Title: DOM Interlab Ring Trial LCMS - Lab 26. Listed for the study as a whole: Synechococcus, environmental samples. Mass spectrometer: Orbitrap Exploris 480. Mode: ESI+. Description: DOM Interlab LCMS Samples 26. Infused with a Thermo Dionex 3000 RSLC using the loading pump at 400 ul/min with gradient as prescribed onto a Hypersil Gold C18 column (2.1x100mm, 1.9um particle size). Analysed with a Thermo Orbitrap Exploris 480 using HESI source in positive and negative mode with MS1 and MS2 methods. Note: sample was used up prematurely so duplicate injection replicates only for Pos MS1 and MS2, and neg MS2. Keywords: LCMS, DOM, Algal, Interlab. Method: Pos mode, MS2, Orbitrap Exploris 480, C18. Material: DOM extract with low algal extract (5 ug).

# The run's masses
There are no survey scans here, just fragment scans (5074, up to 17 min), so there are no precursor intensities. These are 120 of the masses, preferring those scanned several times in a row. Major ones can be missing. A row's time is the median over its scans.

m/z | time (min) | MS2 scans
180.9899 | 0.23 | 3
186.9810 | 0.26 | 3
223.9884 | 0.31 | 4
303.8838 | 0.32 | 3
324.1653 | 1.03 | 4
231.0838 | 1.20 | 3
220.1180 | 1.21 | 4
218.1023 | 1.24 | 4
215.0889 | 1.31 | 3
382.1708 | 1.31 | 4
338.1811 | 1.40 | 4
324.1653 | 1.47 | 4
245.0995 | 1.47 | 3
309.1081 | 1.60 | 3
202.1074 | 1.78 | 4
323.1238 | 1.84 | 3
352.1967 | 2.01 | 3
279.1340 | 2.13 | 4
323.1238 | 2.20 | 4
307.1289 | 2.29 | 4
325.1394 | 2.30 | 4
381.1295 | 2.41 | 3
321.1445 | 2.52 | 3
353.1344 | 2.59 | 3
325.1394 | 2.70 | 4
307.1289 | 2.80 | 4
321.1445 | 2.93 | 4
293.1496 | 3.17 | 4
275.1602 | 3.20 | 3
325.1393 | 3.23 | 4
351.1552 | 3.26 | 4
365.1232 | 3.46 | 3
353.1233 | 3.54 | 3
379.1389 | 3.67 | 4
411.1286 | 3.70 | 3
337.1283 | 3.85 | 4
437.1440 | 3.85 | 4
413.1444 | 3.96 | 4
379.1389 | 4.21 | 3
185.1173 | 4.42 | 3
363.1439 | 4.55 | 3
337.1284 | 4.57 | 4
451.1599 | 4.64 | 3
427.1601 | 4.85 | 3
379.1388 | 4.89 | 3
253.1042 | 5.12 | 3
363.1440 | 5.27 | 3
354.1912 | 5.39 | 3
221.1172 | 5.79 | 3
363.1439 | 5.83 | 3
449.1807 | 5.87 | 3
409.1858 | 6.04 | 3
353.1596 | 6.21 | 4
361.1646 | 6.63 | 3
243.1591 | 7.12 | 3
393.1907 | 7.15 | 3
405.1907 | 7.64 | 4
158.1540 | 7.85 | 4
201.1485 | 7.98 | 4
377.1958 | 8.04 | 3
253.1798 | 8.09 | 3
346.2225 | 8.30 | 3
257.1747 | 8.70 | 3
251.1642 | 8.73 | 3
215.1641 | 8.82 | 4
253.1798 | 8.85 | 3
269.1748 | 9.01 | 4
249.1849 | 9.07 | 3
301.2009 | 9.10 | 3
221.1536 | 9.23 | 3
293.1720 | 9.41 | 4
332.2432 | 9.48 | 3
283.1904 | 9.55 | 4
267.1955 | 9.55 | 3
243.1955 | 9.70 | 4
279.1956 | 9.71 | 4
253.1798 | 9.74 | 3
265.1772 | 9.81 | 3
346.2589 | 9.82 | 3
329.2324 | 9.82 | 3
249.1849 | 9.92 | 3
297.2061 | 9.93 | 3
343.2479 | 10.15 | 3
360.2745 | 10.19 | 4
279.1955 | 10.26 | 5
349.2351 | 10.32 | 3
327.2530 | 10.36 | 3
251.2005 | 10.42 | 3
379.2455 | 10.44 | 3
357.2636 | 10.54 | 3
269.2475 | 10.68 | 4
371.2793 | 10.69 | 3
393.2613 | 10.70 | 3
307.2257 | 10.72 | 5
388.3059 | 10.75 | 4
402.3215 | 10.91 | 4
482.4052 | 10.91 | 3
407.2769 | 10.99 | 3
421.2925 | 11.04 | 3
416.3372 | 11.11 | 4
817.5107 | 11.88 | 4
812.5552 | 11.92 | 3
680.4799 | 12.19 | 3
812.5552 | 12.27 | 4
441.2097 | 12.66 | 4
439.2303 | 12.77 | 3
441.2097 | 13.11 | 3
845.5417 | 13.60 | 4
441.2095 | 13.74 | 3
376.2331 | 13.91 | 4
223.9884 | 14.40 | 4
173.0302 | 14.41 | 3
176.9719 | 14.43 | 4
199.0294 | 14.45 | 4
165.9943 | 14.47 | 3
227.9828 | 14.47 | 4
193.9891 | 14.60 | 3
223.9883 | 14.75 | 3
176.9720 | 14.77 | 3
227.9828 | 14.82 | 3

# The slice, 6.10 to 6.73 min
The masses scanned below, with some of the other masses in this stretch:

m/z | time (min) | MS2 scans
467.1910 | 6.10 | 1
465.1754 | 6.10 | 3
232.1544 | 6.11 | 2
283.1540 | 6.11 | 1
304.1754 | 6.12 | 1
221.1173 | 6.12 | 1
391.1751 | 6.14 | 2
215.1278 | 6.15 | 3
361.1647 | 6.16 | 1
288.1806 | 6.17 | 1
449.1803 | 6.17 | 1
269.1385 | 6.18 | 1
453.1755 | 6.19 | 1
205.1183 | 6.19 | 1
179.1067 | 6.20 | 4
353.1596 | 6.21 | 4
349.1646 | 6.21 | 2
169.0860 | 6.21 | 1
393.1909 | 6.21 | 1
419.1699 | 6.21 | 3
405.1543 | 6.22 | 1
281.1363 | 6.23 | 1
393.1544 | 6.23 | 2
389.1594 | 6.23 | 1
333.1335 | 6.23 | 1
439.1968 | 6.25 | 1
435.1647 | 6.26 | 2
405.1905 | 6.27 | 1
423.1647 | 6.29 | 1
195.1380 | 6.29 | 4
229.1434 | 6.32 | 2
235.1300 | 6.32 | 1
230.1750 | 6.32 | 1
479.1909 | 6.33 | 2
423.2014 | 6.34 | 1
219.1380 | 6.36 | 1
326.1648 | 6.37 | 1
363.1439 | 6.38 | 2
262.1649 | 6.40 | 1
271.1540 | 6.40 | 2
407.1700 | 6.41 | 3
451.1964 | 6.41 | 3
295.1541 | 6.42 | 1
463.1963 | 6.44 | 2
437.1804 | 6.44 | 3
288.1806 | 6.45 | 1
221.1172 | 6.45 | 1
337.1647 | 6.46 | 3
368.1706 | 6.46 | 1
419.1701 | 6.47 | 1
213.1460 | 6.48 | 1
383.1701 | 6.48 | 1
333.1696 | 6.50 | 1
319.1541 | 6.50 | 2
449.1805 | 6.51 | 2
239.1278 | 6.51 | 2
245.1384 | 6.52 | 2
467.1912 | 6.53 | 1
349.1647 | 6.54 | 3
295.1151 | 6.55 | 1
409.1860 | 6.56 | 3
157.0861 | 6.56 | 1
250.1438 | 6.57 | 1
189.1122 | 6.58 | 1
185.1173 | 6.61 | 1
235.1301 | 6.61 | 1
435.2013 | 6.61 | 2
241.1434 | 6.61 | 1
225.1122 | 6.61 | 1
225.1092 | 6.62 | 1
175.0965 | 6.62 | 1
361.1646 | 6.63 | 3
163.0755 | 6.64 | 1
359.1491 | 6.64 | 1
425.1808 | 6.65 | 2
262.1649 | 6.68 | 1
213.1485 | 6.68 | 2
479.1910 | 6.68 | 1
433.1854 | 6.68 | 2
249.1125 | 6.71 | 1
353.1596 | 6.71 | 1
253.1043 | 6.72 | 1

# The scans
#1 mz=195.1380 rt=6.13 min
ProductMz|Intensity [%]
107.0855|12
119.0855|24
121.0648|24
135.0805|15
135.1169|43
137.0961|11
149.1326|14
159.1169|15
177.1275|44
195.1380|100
Composition C12H19O2+; not identified further. Estimated probability 1.00.
Annotated peaks:
107.0855 = C8H11+ (C4H8O2 lost)
119.0855 = C9H11+ (C3H8O2 lost)
121.0648 = C8H9O+ (C4H10O lost)
135.0805 = C9H11O+ (C3H8O lost)
135.1169 = C10H15+ (C2H4O2 lost)
137.0961 = C9H13O+ (C3H6O lost)
149.1326 = C11H17+ (CH2O2 lost)
159.1169 = C12H15+ (2 H2O lost)
177.1275 = C12H17O+ (H2O lost)
195.1380 = C12H19O2+ (precursor)

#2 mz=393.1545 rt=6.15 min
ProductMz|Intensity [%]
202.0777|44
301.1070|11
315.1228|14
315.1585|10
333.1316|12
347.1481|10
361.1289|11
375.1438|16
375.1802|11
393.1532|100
Composition C20H25O8+; not identified further. Estimated probability 1.00.
Annotated peaks:
301.1070 = C17H17O5+ (C3H8O3 lost)
315.1228 = C18H19O5+ (C2H6O3 lost)
315.1585 = C19H23O4+ (CH2O4 lost)
347.1481 = C19H23O6+ (CH2O2 lost)
361.1289 = C19H21O7+ (CH4O lost)
375.1438 = C20H23O7+ (H2O lost)
393.1532 = C20H25O8+ (precursor)

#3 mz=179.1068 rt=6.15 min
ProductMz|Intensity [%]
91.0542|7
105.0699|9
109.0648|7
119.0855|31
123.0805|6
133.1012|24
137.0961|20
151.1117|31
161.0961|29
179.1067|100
Composition C11H15O2+; not identified further. Estimated probability 1.00.
Annotated peaks:
91.0542 = C7H7+ (C4H8O2 lost)
105.0699 = C8H9+ (C3H6O2 lost)
109.0648 = C7H9O+ (C4H6O lost)
119.0855 = C9H11+ (C2H4O2 lost)
133.1012 = C10H13+ (CH2O2 lost)
137.0961 = C9H13O+ (C2H2O lost)
151.1117 = C10H15O+ (CO lost)
161.0961 = C11H13O+ (H2O lost)
179.1067 = C11H15O2+ (precursor)

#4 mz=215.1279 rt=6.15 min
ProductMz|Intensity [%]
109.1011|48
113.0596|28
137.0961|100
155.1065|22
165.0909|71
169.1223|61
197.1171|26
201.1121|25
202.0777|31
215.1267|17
Composition C11H19O4+; not identified further. Estimated probability 1.00.
Annotated peaks:
109.1011 = C8H13+
113.0596 = C6H9O2+
137.0961 = C9H13O+ (C2H6O3 lost)
155.1065 = C9H15O2+ (C2H4O2 lost)
165.0909 = C10H13O2+
169.1223 = C10H17O2+ (CH2O2 lost)
197.1171 = C11H17O3+ (H2O lost)
201.1121 = C10H17O4+ (CH2 lost)
215.1267 = C11H19O4+ (precursor)

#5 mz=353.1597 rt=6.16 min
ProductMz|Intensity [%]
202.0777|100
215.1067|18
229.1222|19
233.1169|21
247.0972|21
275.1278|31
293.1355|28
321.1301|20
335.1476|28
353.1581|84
Ion C18H25O7+, likely [M+H]+ of C18H24O7; structure open. Estimated probability 0.91.
Annotated peaks:
215.1067 = C14H15O2+
229.1222 = C15H17O2+
233.1169 = C14H17O3+
247.0972 = C14H15O4+
275.1278 = C16H19O4+ (C2H6O3 lost)
353.1581 = C18H25O7+ (precursor)

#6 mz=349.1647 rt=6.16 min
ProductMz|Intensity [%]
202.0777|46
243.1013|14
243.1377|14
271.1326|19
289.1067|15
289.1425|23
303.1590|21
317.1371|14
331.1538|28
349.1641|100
Composition C19H25O6+; not identified further. Estimated probability 1.00.
Annotated peaks:
243.1013 = C15H15O3+
243.1377 = C16H19O2+
271.1326 = C17H19O3+ (C2H6O3 lost)
289.1067 = C16H17O5+ (C3H8O lost)
289.1425 = C17H21O4+ (C2H4O2 lost)
303.1590 = C18H23O4+ (CH2O2 lost)
331.1538 = C19H23O5+ (H2O lost)
349.1641 = C19H25O6+ (precursor)

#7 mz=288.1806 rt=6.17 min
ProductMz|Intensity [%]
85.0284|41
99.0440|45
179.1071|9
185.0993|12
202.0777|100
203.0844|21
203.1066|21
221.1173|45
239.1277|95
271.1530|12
[M+H]+ of CAR 7:1;O, C14H25NO5 (rule-based lipid annotation). Only the carbons, unsaturation and extra oxygens of the chain are known.
Annotated peaks:
85.0284 = C4H5O2+
99.0440 = C5H7O2+
179.1071 = C11H15O2+
203.1066 = C13H15O2+
221.1173 = C13H17O3+
239.1277 = C13H19O4+
271.1530 = C14H23O5+ (NH3 lost)

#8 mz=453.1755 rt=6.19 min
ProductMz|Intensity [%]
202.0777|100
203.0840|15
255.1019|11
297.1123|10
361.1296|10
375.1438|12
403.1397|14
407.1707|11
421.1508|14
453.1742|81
Composition C22H29O10+; not identified further. Estimated probability 0.91.
Annotated peaks:
255.1019 = C16H15O3+
375.1438 = C20H23O7+ (C2H6O3 lost)
403.1397 = C21H23O8+
407.1707 = C21H27O8+ (CH2O2 lost)
453.1742 = C22H29O10+ (precursor)

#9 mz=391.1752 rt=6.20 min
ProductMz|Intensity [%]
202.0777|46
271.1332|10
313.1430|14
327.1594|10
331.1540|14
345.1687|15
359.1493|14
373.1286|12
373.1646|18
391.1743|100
Composition C21H27O7+; not identified further. Estimated probability 1.00.
Annotated peaks:
271.1332 = C17H19O3+
313.1430 = C19H21O4+ (C2H6O3 lost)
327.1594 = C20H23O4+ (CH2O2 + H2O lost)
331.1540 = C19H23O5+ (C2H4O2 lost)
345.1687 = C20H25O5+ (CH2O2 lost)
359.1493 = C20H23O6+ (CH4O lost)
373.1646 = C21H25O6+ (H2O lost)
391.1743 = C21H27O7+ (precursor)

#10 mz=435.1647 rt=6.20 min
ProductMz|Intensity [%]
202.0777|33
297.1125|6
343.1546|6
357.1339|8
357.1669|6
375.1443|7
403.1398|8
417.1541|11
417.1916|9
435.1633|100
Tentative composition C22H27O9+. Estimated probability 0.75.
Annotated peaks:
297.1125 = C18H17O4+
343.1546 = C20H23O5+ (C2H4O4 lost)
357.1339 = C20H21O6+ (C2H6O3 lost)
375.1443 = C20H23O7+ (C2H4O2 lost)
403.1398 = C21H23O8+ (CH4O lost)
417.1541 = C22H25O8+ (H2O lost)
435.1633 = C22H27O9+ (precursor)

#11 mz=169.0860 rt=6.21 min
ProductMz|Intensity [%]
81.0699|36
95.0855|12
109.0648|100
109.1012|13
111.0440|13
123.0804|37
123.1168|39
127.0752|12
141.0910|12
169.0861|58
Composition C9H13O3+; not identified further. Estimated probability 0.99.
Annotated peaks:
81.0699 = C6H9+ (C3H4O3 lost)
95.0855 = C7H11+ (C2H2O3 lost)
109.0648 = C7H9O+ (C2H4O2 lost)
111.0440 = C6H7O2+ (C3H6O lost)
127.0752 = C7H11O2+ (C2H2O lost)
141.0910 = C8H13O2+ (CO lost)
169.0861 = C9H13O3+ (precursor)

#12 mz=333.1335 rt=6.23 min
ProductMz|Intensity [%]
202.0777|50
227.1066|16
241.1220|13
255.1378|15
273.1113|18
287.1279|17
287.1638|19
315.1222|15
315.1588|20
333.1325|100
Composition C18H21O6+; not identified further. Estimated probability 0.99.
Annotated peaks:
227.1066 = C15H15O2+
241.1220 = C16H17O2+ (C2H4O4 lost)
255.1378 = C17H19O2+ (CH2O4 lost)
273.1113 = C16H17O4+ (C2H4O2 lost)
287.1279 = C17H19O4+ (CH2O2 lost)
315.1222 = C18H19O5+ (H2O lost)
333.1325 = C18H21O6+ (precursor)

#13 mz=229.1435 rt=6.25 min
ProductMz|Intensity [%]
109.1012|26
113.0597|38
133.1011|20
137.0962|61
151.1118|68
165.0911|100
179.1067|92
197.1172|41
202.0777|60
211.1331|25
Ion C12H21O4+, likely [M+H]+ of C12H20O4; structure open. Estimated probability 0.95.
Annotated peaks:
109.1012 = C8H13+
113.0597 = C6H9O2+
133.1011 = C10H13+
137.0962 = C9H13O+ (C3H8O3 lost)
151.1118 = C10H15O+ (C2H6O3 lost)
165.0911 = C10H13O2+
179.1067 = C11H15O2+
197.1172 = C11H17O3+ (CH4O lost)
211.1331 = C12H19O3+ (H2O lost)

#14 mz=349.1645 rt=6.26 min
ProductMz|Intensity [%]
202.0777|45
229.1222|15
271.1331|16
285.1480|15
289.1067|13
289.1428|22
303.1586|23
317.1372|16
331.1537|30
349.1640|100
Composition C19H25O6+; not identified further. Estimated probability 1.00.
Annotated peaks:
229.1222 = C15H17O2+
271.1331 = C17H19O3+ (C2H6O3 lost)
285.1480 = C18H21O3+ (CH2O2 + H2O lost)
289.1067 = C16H17O5+ (C3H8O lost)
289.1428 = C17H21O4+ (C2H4O2 lost)
303.1586 = C18H23O4+ (CH2O2 lost)
331.1537 = C19H23O5+ (H2O lost)
349.1640 = C19H25O6+ (precursor)

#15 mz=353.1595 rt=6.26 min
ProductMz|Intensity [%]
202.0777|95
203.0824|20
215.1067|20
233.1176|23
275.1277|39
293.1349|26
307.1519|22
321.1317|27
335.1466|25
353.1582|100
Ion C18H25O7+, likely [M+H]+ of C18H24O7; structure open. Estimated probability 0.89.
Annotated peaks:
215.1067 = C14H15O2+
233.1176 = C14H17O3+
275.1277 = C16H19O4+ (C2H6O3 lost)
353.1582 = C18H25O7+ (precursor)

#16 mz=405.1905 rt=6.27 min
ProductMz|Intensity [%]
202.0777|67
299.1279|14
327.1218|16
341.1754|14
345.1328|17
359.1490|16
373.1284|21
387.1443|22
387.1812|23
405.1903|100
Ion C22H29O7+, likely [M+H]+ of C22H28O7; structure open. Estimated probability 0.91.
Annotated peaks:
299.1279 = C18H19O4+
327.1218 = C19H19O5+
341.1754 = C21H25O4+ (CH2O2 + H2O lost)
345.1328 = C19H21O6+ (C3H8O lost)
359.1490 = C20H23O6+ (C2H6O lost)
387.1812 = C22H27O6+ (H2O lost)
405.1903 = C22H29O7+ (precursor)

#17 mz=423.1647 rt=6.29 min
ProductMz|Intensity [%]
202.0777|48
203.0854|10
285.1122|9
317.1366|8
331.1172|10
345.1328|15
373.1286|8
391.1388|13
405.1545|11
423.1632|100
Ion C21H27O9+, likely [M+H]+ of C21H26O9; structure open. Estimated probability 0.86.
Annotated peaks:
285.1122 = C17H17O4+
331.1172 = C18H19O6+ (C3H8O3 lost)
345.1328 = C19H21O6+ (C2H6O3 lost)
373.1286 = C20H21O7+
391.1388 = C20H23O8+ (CH4O lost)
405.1545 = C21H25O8+ (H2O lost)
423.1632 = C21H27O9+ (precursor)

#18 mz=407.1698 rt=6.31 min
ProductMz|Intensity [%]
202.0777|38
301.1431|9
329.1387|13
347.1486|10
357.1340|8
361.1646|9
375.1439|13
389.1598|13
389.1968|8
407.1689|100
Ion C21H27O8+, likely [M+H]+ of C21H26O8; structure open. Estimated probability 0.85.
Annotated peaks:
301.1431 = C18H21O4+
329.1387 = C19H21O5+ (C2H6O3 lost)
347.1486 = C19H23O6+ (C2H4O2 lost)
357.1340 = C20H21O6+
361.1646 = C20H25O6+ (CH2O2 lost)
375.1439 = C20H23O7+ (CH4O lost)
389.1598 = C21H25O7+ (H2O lost)
407.1689 = C21H27O8+ (precursor)

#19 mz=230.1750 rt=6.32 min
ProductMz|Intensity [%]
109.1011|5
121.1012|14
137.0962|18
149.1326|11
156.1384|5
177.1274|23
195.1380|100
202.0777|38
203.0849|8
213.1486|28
Ion C12H24NO3+, likely [M+NH4]+ of C12H20O3; structure open. Estimated probability 0.94.
Annotated peaks:
109.1011 = C8H13+
121.1012 = C9H13+
137.0962 = C9H13O+
149.1326 = C11H17+
156.1384 = C9H18NO+ (C3H6O2 lost)
177.1274 = C12H17O+ (2 H2O + NH3 lost)
195.1380 = C12H19O2+ (H2O + NH3 lost)
213.1486 = C12H21O3+ (NH3 lost)

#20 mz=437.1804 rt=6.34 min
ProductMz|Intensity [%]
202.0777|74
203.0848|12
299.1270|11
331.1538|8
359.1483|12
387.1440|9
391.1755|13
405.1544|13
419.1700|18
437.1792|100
Composition C22H29O9+; not identified further. Estimated probability 0.99.
Annotated peaks:
299.1270 = C18H19O4+
331.1538 = C19H23O5+
359.1483 = C20H23O6+ (C2H6O3 lost)
387.1440 = C21H23O7+
391.1755 = C21H27O7+ (CH2O2 lost)
405.1544 = C21H25O8+ (CH4O lost)
419.1700 = C22H27O8+ (H2O lost)
437.1792 = C22H29O9+ (precursor)

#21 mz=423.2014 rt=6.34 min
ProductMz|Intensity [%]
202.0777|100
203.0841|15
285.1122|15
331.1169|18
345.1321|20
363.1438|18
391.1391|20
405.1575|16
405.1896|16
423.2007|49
Ion C22H31O8+, likely [M+H]+ of C22H30O8; structure open. Estimated probability 0.71.
Annotated peaks:
363.1438 = C19H23O7+ (C3H8O lost)
405.1896 = C22H29O7+ (H2O lost)
423.2007 = C22H31O8+ (precursor)

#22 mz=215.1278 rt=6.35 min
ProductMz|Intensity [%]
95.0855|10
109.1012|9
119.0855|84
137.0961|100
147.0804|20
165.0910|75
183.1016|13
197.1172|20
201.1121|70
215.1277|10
Composition C11H19O4+; not identified further. Estimated probability 1.00.
Annotated peaks:
95.0855 = C7H11+
109.1012 = C8H13+
119.0855 = C9H11+
137.0961 = C9H13O+ (C2H6O3 lost)
147.0804 = C10H11O+
165.0910 = C10H13O2+
183.1016 = C10H15O3+ (CH4O lost)
197.1172 = C11H17O3+ (H2O lost)
201.1121 = C10H17O4+ (CH2 lost)
215.1277 = C11H19O4+ (precursor)

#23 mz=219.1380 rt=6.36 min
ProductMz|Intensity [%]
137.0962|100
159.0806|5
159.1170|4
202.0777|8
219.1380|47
Composition C14H19O2+; not identified further. Estimated probability 1.00.
Annotated peaks:
137.0962 = C9H13O+ (C5H6O lost)
159.0806 = C11H11O+ (C3H8O lost)
159.1170 = C12H15+ (C2H4O2 lost)
219.1380 = C14H19O2+ (precursor)

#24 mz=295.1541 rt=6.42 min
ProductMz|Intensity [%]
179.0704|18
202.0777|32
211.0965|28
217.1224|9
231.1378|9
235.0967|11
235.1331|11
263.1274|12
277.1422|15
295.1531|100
Ion C16H23O5+, likely [M+H]+ of C16H22O5; structure open. Estimated probability 0.74.
Annotated peaks:
179.0704 = C10H11O3+
211.0965 = C11H15O4+ (C5H8O lost)
217.1224 = C14H17O2+ (C2H6O3 lost)
231.1378 = C15H19O2+ (CH2O2 + H2O lost)
235.0967 = C13H15O4+ (C3H8O lost)
235.1331 = C14H19O3+ (C2H4O2 lost)
263.1274 = C15H19O4+ (CH4O lost)
295.1531 = C16H23O5+ (precursor)

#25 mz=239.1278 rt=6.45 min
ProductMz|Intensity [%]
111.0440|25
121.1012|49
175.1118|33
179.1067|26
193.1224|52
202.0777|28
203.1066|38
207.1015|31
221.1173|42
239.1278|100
Composition C13H19O4+; not identified further. Estimated probability 1.00.
Annotated peaks:
111.0440 = C6H7O2+
121.1012 = C9H13+
175.1118 = C12H15O+ (CH2O2 + H2O lost)
179.1067 = C11H15O2+ (C2H4O2 lost)
193.1224 = C12H17O2+ (CH2O2 lost)
203.1066 = C13H15O2+ (2 H2O lost)
207.1015 = C12H15O3+ (CH4O lost)
221.1173 = C13H17O3+ (H2O lost)
239.1278 = C13H19O4+ (precursor)

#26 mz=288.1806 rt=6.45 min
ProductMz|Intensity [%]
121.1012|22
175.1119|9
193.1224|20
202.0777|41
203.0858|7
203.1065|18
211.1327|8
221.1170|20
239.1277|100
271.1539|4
Ion C14H26NO5+, likely [M+NH4]+ of C14H22O5; structure open. Estimated probability 0.98.
Annotated peaks:
121.1012 = C9H13+
175.1119 = C12H15O+
193.1224 = C12H17O2+
203.1065 = C13H15O2+
211.1327 = C12H19O3+ (C2H7NO2 lost)
221.1170 = C13H17O3+
239.1277 = C13H19O4+
271.1539 = C14H23O5+ (NH3 lost)

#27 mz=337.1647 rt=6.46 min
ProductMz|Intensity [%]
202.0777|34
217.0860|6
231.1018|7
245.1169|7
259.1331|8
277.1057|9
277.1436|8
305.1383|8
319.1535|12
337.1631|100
Ion C18H25O6+, likely [M+H]+ of C18H24O6; structure open. Estimated probability 0.86.
Annotated peaks:
217.0860 = C13H13O3+
231.1018 = C14H15O3+
245.1169 = C15H17O3+ (C3H8O3 lost)
259.1331 = C16H19O3+ (C2H6O3 lost)
277.1436 = C16H21O4+ (C2H4O2 lost)
305.1383 = C17H21O5+ (CH4O lost)
319.1535 = C18H23O5+ (H2O lost)
337.1631 = C18H25O6+ (precursor)

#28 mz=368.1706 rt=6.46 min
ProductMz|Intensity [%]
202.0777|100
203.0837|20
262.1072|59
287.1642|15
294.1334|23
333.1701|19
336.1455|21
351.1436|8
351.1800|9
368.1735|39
Tentative composition C18H26NO7+. Another ion of the same compound would help confirm this. Estimated probability 0.76.
Annotated peaks:
262.1072 = C14H16NO4+
294.1334 = C15H20NO5+ (C3H6O2 lost)
351.1436 = C18H23O7+ (NH3 lost)
368.1735 = C18H26NO7+ (precursor)

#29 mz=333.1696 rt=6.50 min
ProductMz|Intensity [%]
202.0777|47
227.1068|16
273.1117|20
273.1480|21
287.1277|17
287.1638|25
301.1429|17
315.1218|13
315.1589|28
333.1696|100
Composition C19H25O5+; not identified further. Estimated probability 0.99.
Annotated peaks:
227.1068 = C15H15O2+
273.1117 = C16H17O4+ (C3H8O lost)
273.1480 = C17H21O3+ (C2H4O2 lost)
287.1277 = C17H19O4+ (C2H6O lost)
287.1638 = C18H23O3+ (CH2O2 lost)
301.1429 = C18H21O4+ (CH4O lost)
315.1589 = C19H23O4+ (H2O lost)
333.1696 = C19H25O5+ (precursor)

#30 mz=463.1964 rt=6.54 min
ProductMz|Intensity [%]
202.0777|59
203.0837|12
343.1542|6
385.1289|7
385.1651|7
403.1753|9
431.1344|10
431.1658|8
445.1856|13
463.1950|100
Ion C24H31O9+, likely [M+H]+ of C24H30O9; structure open. Estimated probability 0.84.
Annotated peaks:
343.1542 = C20H23O5+
385.1289 = C21H21O7+
385.1651 = C22H25O6+ (C2H6O3 lost)
403.1753 = C22H27O7+ (C2H4O2 lost)
445.1856 = C24H29O8+ (H2O lost)
463.1950 = C24H31O9+ (precursor)

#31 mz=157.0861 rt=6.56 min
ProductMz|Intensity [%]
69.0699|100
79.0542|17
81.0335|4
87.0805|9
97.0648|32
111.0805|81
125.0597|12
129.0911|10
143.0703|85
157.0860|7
Composition C8H13O3+; not identified further. May be an in-source fragment. Estimated probability 1.00.
Annotated peaks:
69.0699 = C5H9+ (C3H4O3 lost)
79.0542 = C6H7+ (C2H6O3 lost)
81.0335 = C5H5O+ (C3H8O2 lost)
87.0805 = C5H11O+ (C3H2O2 lost)
97.0648 = C6H9O+ (C2H4O2 lost)
111.0805 = C7H11O+ (CH2O2 lost)
125.0597 = C7H9O2+ (CH4O lost)
129.0911 = C7H13O2+ (CO lost)
143.0703 = C7H11O3+ (CH2 lost)
157.0860 = C8H13O3+ (precursor)

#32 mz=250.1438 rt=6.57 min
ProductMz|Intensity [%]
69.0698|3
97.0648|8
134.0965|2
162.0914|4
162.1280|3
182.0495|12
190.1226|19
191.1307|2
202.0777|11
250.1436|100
Composition C14H20NO3+; not identified further. Estimated probability 1.00.
Annotated peaks:
69.0698 = C5H9+
97.0648 = C6H9O+
134.0965 = C9H12N+
162.0914 = C10H12NO+ (C4H8O2 lost)
162.1280 = C11H16N+ (C3H4O3 lost)
190.1226 = C12H16NO+ (C2H4O2 lost)
191.1307 = C12H17NO+•
250.1436 = C14H20NO3+ (precursor)

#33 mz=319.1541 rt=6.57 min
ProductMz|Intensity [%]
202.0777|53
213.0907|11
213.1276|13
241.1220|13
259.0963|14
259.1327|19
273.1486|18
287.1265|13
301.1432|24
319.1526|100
Composition C18H23O5+; not identified further. Estimated probability 1.00.
Annotated peaks:
213.0907 = C14H13O2+
213.1276 = C15H17O+
241.1220 = C16H17O2+ (C2H6O3 lost)
259.0963 = C15H15O4+ (C3H8O lost)
259.1327 = C16H19O3+ (C2H4O2 lost)
273.1486 = C17H21O3+ (CH2O2 lost)
301.1432 = C18H21O4+ (H2O lost)
319.1526 = C18H23O5+ (precursor)

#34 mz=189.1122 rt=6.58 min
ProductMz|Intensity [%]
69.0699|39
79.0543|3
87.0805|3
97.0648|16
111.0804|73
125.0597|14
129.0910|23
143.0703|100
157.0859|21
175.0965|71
Ion C9H17O4+, likely [M+H]+ of C9H16O4; structure open. Estimated probability 0.98.
Annotated peaks:
69.0699 = C5H9+
97.0648 = C6H9O+ (C3H8O3 lost)
111.0804 = C7H11O+ (C2H6O3 lost)
125.0597 = C7H9O2+
129.0910 = C7H13O2+ (C2H4O2 lost)
143.0703 = C7H11O3+ (C2H6O lost)
157.0859 = C8H13O3+ (CH4O lost)
175.0965 = C8H15O4+ (CH2 lost)

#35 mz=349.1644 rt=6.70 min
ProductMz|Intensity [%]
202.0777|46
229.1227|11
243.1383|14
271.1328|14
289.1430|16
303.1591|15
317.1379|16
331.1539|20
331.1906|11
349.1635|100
Composition C19H25O6+; not identified further. Estimated probability 1.00.
Annotated peaks:
229.1227 = C15H17O2+
243.1383 = C16H19O2+
271.1328 = C17H19O3+ (C2H6O3 lost)
289.1430 = C17H21O4+ (C2H4O2 lost)
303.1591 = C18H23O4+ (CH2O2 lost)
317.1379 = C18H21O5+ (CH4O lost)
331.1539 = C19H23O5+ (H2O lost)
349.1635 = C19H25O6+ (precursor)

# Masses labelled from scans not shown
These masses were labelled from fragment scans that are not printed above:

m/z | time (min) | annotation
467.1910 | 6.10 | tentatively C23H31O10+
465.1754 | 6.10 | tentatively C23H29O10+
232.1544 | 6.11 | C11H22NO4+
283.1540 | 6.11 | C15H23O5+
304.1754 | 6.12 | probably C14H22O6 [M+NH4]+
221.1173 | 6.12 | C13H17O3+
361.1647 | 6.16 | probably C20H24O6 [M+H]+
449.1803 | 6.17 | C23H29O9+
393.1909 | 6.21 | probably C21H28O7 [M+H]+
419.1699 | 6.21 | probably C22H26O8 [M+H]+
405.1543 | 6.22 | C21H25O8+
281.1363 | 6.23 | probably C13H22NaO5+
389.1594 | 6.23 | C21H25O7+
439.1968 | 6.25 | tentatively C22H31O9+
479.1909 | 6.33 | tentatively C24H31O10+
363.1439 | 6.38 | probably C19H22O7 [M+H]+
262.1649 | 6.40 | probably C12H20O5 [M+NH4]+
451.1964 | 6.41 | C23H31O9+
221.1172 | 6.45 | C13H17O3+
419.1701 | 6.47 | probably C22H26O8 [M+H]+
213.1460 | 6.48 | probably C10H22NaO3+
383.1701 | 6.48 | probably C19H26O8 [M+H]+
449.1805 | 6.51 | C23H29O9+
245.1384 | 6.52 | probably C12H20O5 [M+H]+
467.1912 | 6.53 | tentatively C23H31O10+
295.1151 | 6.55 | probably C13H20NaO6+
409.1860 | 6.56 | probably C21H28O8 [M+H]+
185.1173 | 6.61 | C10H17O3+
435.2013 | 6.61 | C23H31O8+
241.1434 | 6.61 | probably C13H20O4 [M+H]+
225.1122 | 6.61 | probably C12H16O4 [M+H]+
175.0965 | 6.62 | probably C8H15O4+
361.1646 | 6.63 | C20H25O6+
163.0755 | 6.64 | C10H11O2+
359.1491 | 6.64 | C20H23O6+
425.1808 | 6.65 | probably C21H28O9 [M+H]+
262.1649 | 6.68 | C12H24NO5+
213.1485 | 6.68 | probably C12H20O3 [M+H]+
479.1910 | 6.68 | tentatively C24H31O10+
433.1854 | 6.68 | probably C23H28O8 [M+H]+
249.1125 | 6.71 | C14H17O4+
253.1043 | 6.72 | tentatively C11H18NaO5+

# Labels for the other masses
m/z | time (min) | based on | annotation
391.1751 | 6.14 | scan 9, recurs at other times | C21H27O7+ (perhaps background, or a peak's tail)
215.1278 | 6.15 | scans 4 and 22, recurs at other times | C11H19O4+ (perhaps background, or a peak's tail)
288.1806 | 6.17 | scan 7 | CAR 7:1;O, C14H25NO5 [M+H]+
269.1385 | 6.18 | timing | probably [M+H-H2O]+ of the molecule that gives 304.1754 (C14H22O6)
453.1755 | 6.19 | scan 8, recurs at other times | C22H29O10+ (perhaps background, or a peak's tail)
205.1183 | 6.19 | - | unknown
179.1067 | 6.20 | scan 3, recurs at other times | C11H15O2+ (perhaps background, or a peak's tail)
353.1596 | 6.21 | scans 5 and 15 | probably C18H24O7 [M+H]+
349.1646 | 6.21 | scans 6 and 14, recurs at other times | C19H25O6+ (perhaps background, or a peak's tail)
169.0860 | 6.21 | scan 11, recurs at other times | C9H13O3+ (perhaps background, or a peak's tail)
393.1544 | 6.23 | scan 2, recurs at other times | C20H25O8+ (perhaps background, or a peak's tail)
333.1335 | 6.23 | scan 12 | C18H21O6+
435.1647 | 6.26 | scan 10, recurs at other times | tentatively C22H27O9+ (perhaps background, or a peak's tail)
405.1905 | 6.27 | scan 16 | probably C22H28O7 [M+H]+
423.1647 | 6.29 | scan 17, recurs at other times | probably C21H26O9 [M+H]+ (perhaps background, or a peak's tail)
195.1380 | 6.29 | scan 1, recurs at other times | C12H19O2+ (perhaps background, or a peak's tail)
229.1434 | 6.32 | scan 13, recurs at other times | probably C12H20O4 [M+H]+ (perhaps background, or a peak's tail)
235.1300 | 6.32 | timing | probably [M+Na]+ of the molecule that gives 230.1750 (C12H20O3)
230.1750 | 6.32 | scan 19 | probably C12H20O3 [M+NH4]+
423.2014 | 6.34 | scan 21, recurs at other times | probably C22H30O8 [M+H]+ (perhaps background, or a peak's tail)
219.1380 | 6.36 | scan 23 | C14H19O2+
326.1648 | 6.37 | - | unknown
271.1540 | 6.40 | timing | probably [M+H]+ of the molecule that gives 288.1806 (C14H22O5)
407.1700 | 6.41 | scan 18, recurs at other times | probably C21H26O8 [M+H]+ (perhaps background, or a peak's tail)
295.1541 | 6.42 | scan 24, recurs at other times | probably C16H22O5 [M+H]+ (perhaps background, or a peak's tail)
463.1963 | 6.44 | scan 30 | probably C24H30O9 [M+H]+
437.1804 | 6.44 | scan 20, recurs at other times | C22H29O9+ (perhaps background, or a peak's tail)
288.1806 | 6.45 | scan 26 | probably C14H22O5 [M+NH4]+
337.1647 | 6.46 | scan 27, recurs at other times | probably C18H24O6 [M+H]+ (perhaps background, or a peak's tail)
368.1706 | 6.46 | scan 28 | tentatively C18H26NO7+
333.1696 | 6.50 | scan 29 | C19H25O5+
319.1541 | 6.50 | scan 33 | C18H23O5+
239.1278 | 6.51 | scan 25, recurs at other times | C13H19O4+ (perhaps background, or a peak's tail)
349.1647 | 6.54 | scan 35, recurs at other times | C19H25O6+ (perhaps background, or a peak's tail)
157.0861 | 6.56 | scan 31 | C8H13O3+
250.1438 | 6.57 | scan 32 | C14H20NO3+
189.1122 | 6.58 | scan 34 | probably C9H16O4 [M+H]+
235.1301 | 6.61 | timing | probably [M+Na]+ of the molecule that gives 213.1485 (C12H20O3)
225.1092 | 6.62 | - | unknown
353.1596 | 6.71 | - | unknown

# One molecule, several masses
- At 6.12 min, 2 masses probably come from one molecule, C14H22O6: 304.1754 [M+NH4]+ and 269.1385 [M+H-H2O]+.
- At 6.32 min, 2 masses probably come from one molecule, C12H20O3: 230.1750 [M+NH4]+ and 235.1300 [M+Na]+.
- At 6.45 min, 2 masses probably come from one molecule, C14H22O5: 288.1806 [M+NH4]+ and 271.1540 [M+H]+.
- At 6.68 min, 2 masses probably come from one molecule, C12H20O3: 213.1485 [M+H]+ and 235.1301 [M+Na]+.